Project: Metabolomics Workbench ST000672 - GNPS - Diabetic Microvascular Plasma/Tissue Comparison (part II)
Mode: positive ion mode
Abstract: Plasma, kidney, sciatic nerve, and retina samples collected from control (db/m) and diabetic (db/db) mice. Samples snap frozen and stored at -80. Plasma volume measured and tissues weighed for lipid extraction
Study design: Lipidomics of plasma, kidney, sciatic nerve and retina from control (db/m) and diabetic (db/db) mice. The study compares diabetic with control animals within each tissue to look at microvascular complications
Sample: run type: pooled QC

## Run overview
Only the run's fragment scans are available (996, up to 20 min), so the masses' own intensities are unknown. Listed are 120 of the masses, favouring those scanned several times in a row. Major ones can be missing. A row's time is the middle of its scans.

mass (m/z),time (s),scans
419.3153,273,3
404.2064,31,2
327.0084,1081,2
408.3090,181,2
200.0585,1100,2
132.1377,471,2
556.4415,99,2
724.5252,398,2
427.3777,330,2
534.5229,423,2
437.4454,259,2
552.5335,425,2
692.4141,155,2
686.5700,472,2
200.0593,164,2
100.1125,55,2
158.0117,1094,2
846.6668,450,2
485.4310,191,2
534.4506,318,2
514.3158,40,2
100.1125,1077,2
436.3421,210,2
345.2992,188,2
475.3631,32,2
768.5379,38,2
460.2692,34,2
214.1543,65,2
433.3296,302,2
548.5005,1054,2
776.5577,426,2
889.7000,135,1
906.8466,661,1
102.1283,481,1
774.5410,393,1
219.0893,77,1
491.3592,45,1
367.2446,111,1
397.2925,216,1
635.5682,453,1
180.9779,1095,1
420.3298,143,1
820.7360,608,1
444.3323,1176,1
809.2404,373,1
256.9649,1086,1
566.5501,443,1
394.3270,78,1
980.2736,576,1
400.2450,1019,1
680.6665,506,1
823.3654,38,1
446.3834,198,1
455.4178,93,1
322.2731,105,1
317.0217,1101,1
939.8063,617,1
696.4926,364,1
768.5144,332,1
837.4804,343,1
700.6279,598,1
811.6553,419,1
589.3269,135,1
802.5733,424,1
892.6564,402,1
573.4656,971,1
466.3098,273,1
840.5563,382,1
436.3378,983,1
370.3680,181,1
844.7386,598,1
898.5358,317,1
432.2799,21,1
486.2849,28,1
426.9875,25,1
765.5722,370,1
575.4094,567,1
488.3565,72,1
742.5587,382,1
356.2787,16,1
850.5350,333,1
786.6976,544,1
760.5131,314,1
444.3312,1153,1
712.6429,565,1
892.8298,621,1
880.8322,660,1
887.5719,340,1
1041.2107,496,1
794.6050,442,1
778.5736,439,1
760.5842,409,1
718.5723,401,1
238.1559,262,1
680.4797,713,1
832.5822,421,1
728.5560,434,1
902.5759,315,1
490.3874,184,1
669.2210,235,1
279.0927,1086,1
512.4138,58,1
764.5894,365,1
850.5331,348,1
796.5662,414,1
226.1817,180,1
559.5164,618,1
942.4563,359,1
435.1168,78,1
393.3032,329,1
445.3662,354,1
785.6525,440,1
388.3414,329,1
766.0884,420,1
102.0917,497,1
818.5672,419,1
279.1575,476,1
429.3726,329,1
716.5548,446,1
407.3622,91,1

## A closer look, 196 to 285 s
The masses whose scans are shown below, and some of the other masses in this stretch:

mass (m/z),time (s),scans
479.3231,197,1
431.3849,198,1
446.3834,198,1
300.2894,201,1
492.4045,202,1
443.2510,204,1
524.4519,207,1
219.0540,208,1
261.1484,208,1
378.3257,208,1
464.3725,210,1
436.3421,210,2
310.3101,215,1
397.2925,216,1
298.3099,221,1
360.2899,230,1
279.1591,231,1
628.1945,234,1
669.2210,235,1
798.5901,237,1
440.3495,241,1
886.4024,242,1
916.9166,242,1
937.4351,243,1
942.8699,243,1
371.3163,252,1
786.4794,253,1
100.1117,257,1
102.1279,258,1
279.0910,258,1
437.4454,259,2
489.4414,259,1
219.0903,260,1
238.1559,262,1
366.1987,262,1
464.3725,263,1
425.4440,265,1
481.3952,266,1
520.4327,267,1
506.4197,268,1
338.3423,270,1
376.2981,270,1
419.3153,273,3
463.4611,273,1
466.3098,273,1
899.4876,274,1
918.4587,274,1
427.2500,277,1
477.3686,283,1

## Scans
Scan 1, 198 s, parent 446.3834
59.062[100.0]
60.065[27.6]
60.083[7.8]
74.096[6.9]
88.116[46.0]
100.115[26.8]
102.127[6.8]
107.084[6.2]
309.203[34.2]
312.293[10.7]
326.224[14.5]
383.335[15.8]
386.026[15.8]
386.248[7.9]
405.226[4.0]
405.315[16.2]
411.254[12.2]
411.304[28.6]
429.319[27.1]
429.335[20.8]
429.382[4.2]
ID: Fragments with one fitting formula: 102.127 C6H16N+, 74.096 C4H12N+. No confident formula. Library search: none.

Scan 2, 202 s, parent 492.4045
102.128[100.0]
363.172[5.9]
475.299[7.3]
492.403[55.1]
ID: Tentative composition C30H54NO4+. A better scan would help confirm this. Estimated probability 0.78.

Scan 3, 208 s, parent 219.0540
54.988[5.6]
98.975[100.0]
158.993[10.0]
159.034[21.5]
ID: Likely metal adduct ion. Estimated probability 0.60.

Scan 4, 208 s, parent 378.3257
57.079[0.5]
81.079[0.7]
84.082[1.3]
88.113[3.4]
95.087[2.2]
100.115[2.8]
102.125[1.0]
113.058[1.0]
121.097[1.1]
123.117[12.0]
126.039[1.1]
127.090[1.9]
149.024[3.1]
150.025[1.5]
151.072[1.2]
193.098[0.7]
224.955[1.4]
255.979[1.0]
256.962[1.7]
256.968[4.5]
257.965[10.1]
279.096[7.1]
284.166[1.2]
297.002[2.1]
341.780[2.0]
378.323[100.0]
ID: Fragments with one fitting formula: 123.117 C9H15+, 95.087 C7H11+, 88.113 C5H14N+, 84.082 C5H10N+. No confident formula. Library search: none.

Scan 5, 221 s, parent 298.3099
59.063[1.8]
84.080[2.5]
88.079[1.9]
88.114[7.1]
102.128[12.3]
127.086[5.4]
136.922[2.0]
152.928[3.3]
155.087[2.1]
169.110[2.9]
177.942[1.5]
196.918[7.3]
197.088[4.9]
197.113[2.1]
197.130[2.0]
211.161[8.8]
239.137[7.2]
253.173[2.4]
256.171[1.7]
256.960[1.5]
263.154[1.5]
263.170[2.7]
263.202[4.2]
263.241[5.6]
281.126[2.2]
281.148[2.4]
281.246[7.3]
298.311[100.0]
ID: Tentative composition C19H40NO+.

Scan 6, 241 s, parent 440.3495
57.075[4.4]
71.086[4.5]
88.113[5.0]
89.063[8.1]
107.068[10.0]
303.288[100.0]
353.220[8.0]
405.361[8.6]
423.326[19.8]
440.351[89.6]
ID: Tentative composition C27H47NNaO2+. This ion alone may not settle the call. Estimated probability 0.57.
Assigned peaks: m/z 71.086 C5H11+ | m/z 88.113 C5H14N+ | m/z 423.326 C27H44NaO2+ | m/z 440.351 C27H47NNaO2+ (precursor)

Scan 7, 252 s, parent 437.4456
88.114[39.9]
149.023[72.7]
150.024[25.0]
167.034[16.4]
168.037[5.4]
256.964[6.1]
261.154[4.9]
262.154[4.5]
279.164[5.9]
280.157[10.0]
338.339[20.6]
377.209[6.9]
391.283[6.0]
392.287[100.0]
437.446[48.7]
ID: Tentative composition C28H57N2O+. A better scan would help confirm this.

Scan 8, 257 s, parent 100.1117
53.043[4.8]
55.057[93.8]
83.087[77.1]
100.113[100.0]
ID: The ion is C6H14N+.

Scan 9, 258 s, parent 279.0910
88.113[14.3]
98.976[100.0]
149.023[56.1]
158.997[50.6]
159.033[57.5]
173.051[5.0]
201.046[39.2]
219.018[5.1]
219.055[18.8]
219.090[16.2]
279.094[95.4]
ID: Likely metal adduct ion. Estimated probability 0.56.

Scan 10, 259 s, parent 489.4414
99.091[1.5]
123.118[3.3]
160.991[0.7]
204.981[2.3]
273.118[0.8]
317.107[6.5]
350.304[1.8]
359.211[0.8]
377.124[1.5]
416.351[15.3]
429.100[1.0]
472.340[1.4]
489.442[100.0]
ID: Tentative composition C31H57N2O2+. Estimated probability 0.66.
Assigned peaks: m/z 99.091 C5H11N2+ | m/z 350.304 C22H40NO2+ | m/z 416.351 C27H46NO2+ | m/z 489.442 C31H57N2O2+ (precursor)

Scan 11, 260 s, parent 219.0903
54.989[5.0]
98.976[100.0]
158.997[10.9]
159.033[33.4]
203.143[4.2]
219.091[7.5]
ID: Likely metal adduct ion. Estimated probability 0.71.

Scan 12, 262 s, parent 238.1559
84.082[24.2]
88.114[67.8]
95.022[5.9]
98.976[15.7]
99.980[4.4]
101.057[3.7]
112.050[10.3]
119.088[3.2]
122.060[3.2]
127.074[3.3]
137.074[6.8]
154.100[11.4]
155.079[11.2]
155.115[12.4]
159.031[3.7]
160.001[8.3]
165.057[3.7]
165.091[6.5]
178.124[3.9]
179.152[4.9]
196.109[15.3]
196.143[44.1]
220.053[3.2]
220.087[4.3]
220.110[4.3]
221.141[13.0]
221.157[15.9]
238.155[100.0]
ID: Neutral losses: C3H6 to 196.109. Fragments with one fitting formula: 112.050 C4H6N3O+, 84.082 C5H10N+. No confident formula. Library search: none.

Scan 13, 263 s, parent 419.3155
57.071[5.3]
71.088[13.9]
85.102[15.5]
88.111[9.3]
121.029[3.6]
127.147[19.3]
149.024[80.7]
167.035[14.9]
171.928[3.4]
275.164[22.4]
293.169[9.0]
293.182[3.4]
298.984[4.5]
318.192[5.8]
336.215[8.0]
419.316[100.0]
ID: Ion C26H43O4+, likely [M+H]+ of C26H42O4; structure open. Estimated probability 0.77. Likely class: Benzene and substituted derivatives. A better scan would help confirm this.
Assigned peaks: m/z 85.102 C6H13+ | m/z 121.029 C7H5O2+ | m/z 149.024 C8H5O3+ | m/z 167.035 C8H7O4+ | m/z 275.164 C17H23O3+ | m/z 419.316 C26H43O4+ (precursor)
Structure candidates for C26H42O4 [M+H]+, most likely first: 0.12 Diisononyl phthalate, CC(C)CCCCCCOC(=O)c1ccccc1C(=O)OCCCCCCC(C)C | 0.05 Dinonyl phthalate, CCCCCCCCCOC(=O)c1ccccc1C(=O)OCCCCCCCCC | 0.03 CCCC(C)(C)CCCOC(=O)c1ccccc1C(=O)OCCCC(C)CC(C)C | 0.80 something else

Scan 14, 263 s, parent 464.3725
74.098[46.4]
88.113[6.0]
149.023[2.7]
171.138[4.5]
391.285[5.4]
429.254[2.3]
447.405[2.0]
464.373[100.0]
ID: Tentative composition C28H50NO4+. A better scan would help confirm this.

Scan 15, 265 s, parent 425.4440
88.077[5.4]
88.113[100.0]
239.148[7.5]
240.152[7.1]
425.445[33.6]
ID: Fragments with one fitting formula: 88.113 C5H14N+, 88.077 C4H10NO+. No confident formula. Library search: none.

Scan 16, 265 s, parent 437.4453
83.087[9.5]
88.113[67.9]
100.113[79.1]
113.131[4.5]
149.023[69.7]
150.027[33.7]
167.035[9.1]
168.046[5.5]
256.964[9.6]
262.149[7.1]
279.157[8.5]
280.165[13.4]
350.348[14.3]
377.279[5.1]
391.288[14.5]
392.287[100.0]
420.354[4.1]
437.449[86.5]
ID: Tentative composition C28H57N2O+. A better scan would help confirm this.

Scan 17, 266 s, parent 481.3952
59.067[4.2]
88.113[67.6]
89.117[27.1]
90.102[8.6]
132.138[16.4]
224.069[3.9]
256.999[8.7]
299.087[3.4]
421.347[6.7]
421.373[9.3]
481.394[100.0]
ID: Neutral losses: C2H4O2 to 421.373. Fragments with one fitting formula: 132.138 C7H18NO+, 90.102 C3H12N3+, 88.113 C5H14N+. No confident formula. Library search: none.

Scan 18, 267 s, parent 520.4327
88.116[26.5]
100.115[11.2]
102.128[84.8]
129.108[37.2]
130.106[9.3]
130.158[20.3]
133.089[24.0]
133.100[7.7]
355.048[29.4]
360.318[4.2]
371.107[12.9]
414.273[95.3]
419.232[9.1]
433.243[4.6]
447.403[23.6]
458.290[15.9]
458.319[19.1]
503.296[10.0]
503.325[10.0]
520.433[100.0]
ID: Fragments with one fitting formula: 130.158 C8H20N+, 102.128 C6H16N+. No confident formula. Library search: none.

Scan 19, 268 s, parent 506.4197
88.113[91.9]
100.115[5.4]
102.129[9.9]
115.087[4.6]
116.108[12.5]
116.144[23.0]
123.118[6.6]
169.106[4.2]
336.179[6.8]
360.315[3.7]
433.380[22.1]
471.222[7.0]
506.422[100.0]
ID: Fragments with one fitting formula: 123.118 C9H15+, 116.144 C7H18N+, 116.108 C6H14NO+, 115.087 C5H11N2O+, 88.113 C5H14N+. No confident formula. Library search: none.

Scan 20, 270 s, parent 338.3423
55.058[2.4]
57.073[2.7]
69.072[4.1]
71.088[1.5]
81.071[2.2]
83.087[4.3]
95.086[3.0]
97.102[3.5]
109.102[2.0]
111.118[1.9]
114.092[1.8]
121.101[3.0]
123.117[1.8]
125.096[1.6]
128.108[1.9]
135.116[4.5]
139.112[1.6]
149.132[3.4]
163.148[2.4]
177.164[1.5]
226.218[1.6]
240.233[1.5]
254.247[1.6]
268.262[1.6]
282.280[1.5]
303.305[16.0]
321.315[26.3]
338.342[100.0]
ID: The ion is C22H44NO+. Estimated probability 1.00. Likely class: Fatty Acyls.
Assigned peaks: m/z 95.086 C7H11+ | m/z 109.102 C8H13+ | m/z 111.118 C8H15+ | m/z 114.092 C6H12NO+ | m/z 121.101 C9H13+ | m/z 123.117 C9H15+ | m/z 125.096 C8H13O+ | m/z 128.108 C7H14NO+ | m/z 135.116 C10H15+ | m/z 139.112 C9H15O+ | m/z 149.132 C11H17+ | m/z 163.148 C12H19+ | m/z 177.164 C13H21+ | m/z 226.218 C14H28NO+ | m/z 240.233 C15H30NO+ | m/z 254.247 C16H32NO+ | m/z 268.262 C17H34NO+ | m/z 282.280 C18H36NO+ | m/z 303.305 C22H39+ | m/z 321.315 C22H41O+ | m/z 338.342 C22H44NO+ (precursor)

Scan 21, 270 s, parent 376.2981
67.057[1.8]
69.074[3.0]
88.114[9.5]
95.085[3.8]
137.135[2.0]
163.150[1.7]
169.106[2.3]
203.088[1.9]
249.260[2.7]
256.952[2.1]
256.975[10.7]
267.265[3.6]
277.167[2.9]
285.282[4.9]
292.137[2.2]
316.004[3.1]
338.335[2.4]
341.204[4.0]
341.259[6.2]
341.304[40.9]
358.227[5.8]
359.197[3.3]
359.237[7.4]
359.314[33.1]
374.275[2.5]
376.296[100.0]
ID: Tentative composition C22H43KNO+. This ion alone may not settle the call.

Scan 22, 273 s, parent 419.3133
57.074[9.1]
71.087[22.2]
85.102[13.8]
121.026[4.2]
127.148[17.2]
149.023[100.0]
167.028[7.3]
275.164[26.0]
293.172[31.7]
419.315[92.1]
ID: Tentative composition C26H43O4+. A better scan would help confirm this. Estimated probability 0.74.
Assigned peaks: m/z 85.102 C6H13+ | m/z 127.148 C9H19+ | m/z 149.023 C8H5O3+ | m/z 275.164 C17H23O3+ | m/z 419.315 C26H43O4+ (precursor)

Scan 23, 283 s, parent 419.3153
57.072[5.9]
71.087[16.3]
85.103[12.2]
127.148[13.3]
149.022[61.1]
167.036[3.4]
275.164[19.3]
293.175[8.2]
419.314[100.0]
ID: [M+H]+ of C26H42O4; probably Diisononyl phthalate, CC(C)CCCCCCOC(=O)c1ccccc1C(=O)OCCCCCCC(C)C or a near isomer. Estimated probability 0.76. Likely class: Benzene and substituted derivatives.
Assigned peaks: m/z 127.148 C9H19+ | m/z 149.022 C8H5O3+ | m/z 275.164 C17H23O3+ | m/z 293.175 C17H25O4+ | m/z 419.314 C26H43O4+ (precursor)

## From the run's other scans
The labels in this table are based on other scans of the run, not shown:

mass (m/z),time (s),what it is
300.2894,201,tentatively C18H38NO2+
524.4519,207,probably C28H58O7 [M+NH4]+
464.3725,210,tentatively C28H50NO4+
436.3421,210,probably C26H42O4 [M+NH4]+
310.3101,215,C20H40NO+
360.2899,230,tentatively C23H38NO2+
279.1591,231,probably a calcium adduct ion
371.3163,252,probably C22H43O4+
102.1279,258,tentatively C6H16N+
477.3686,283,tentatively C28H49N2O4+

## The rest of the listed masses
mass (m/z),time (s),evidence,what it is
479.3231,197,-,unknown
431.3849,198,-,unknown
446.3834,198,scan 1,unknown
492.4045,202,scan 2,tentatively C30H54NO4+
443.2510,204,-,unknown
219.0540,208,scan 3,probably a metal adduct ion
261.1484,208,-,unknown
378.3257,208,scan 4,unknown
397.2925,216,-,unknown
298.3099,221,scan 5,tentatively C19H40NO+
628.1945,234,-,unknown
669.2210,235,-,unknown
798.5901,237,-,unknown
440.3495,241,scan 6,tentatively C27H47NNaO2+
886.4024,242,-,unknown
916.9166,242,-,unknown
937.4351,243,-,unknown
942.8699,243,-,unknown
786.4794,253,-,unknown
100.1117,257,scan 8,probably C6H14N+
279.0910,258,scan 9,probably a metal adduct ion
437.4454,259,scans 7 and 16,tentatively C28H57N2O+
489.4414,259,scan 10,tentatively C31H57N2O2+
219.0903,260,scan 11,probably a metal adduct ion
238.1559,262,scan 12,unknown
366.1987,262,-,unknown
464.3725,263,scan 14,tentatively C28H50NO4+
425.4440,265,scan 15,unknown
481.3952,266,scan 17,unknown
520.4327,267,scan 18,unknown
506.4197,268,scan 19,unknown
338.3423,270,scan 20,C22H44NO+
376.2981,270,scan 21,tentatively C22H43KNO+
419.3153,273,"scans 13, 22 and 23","likely Diisononyl phthalate or an isomer, C26H42O4 [M+H]+, usually a lab contaminant"
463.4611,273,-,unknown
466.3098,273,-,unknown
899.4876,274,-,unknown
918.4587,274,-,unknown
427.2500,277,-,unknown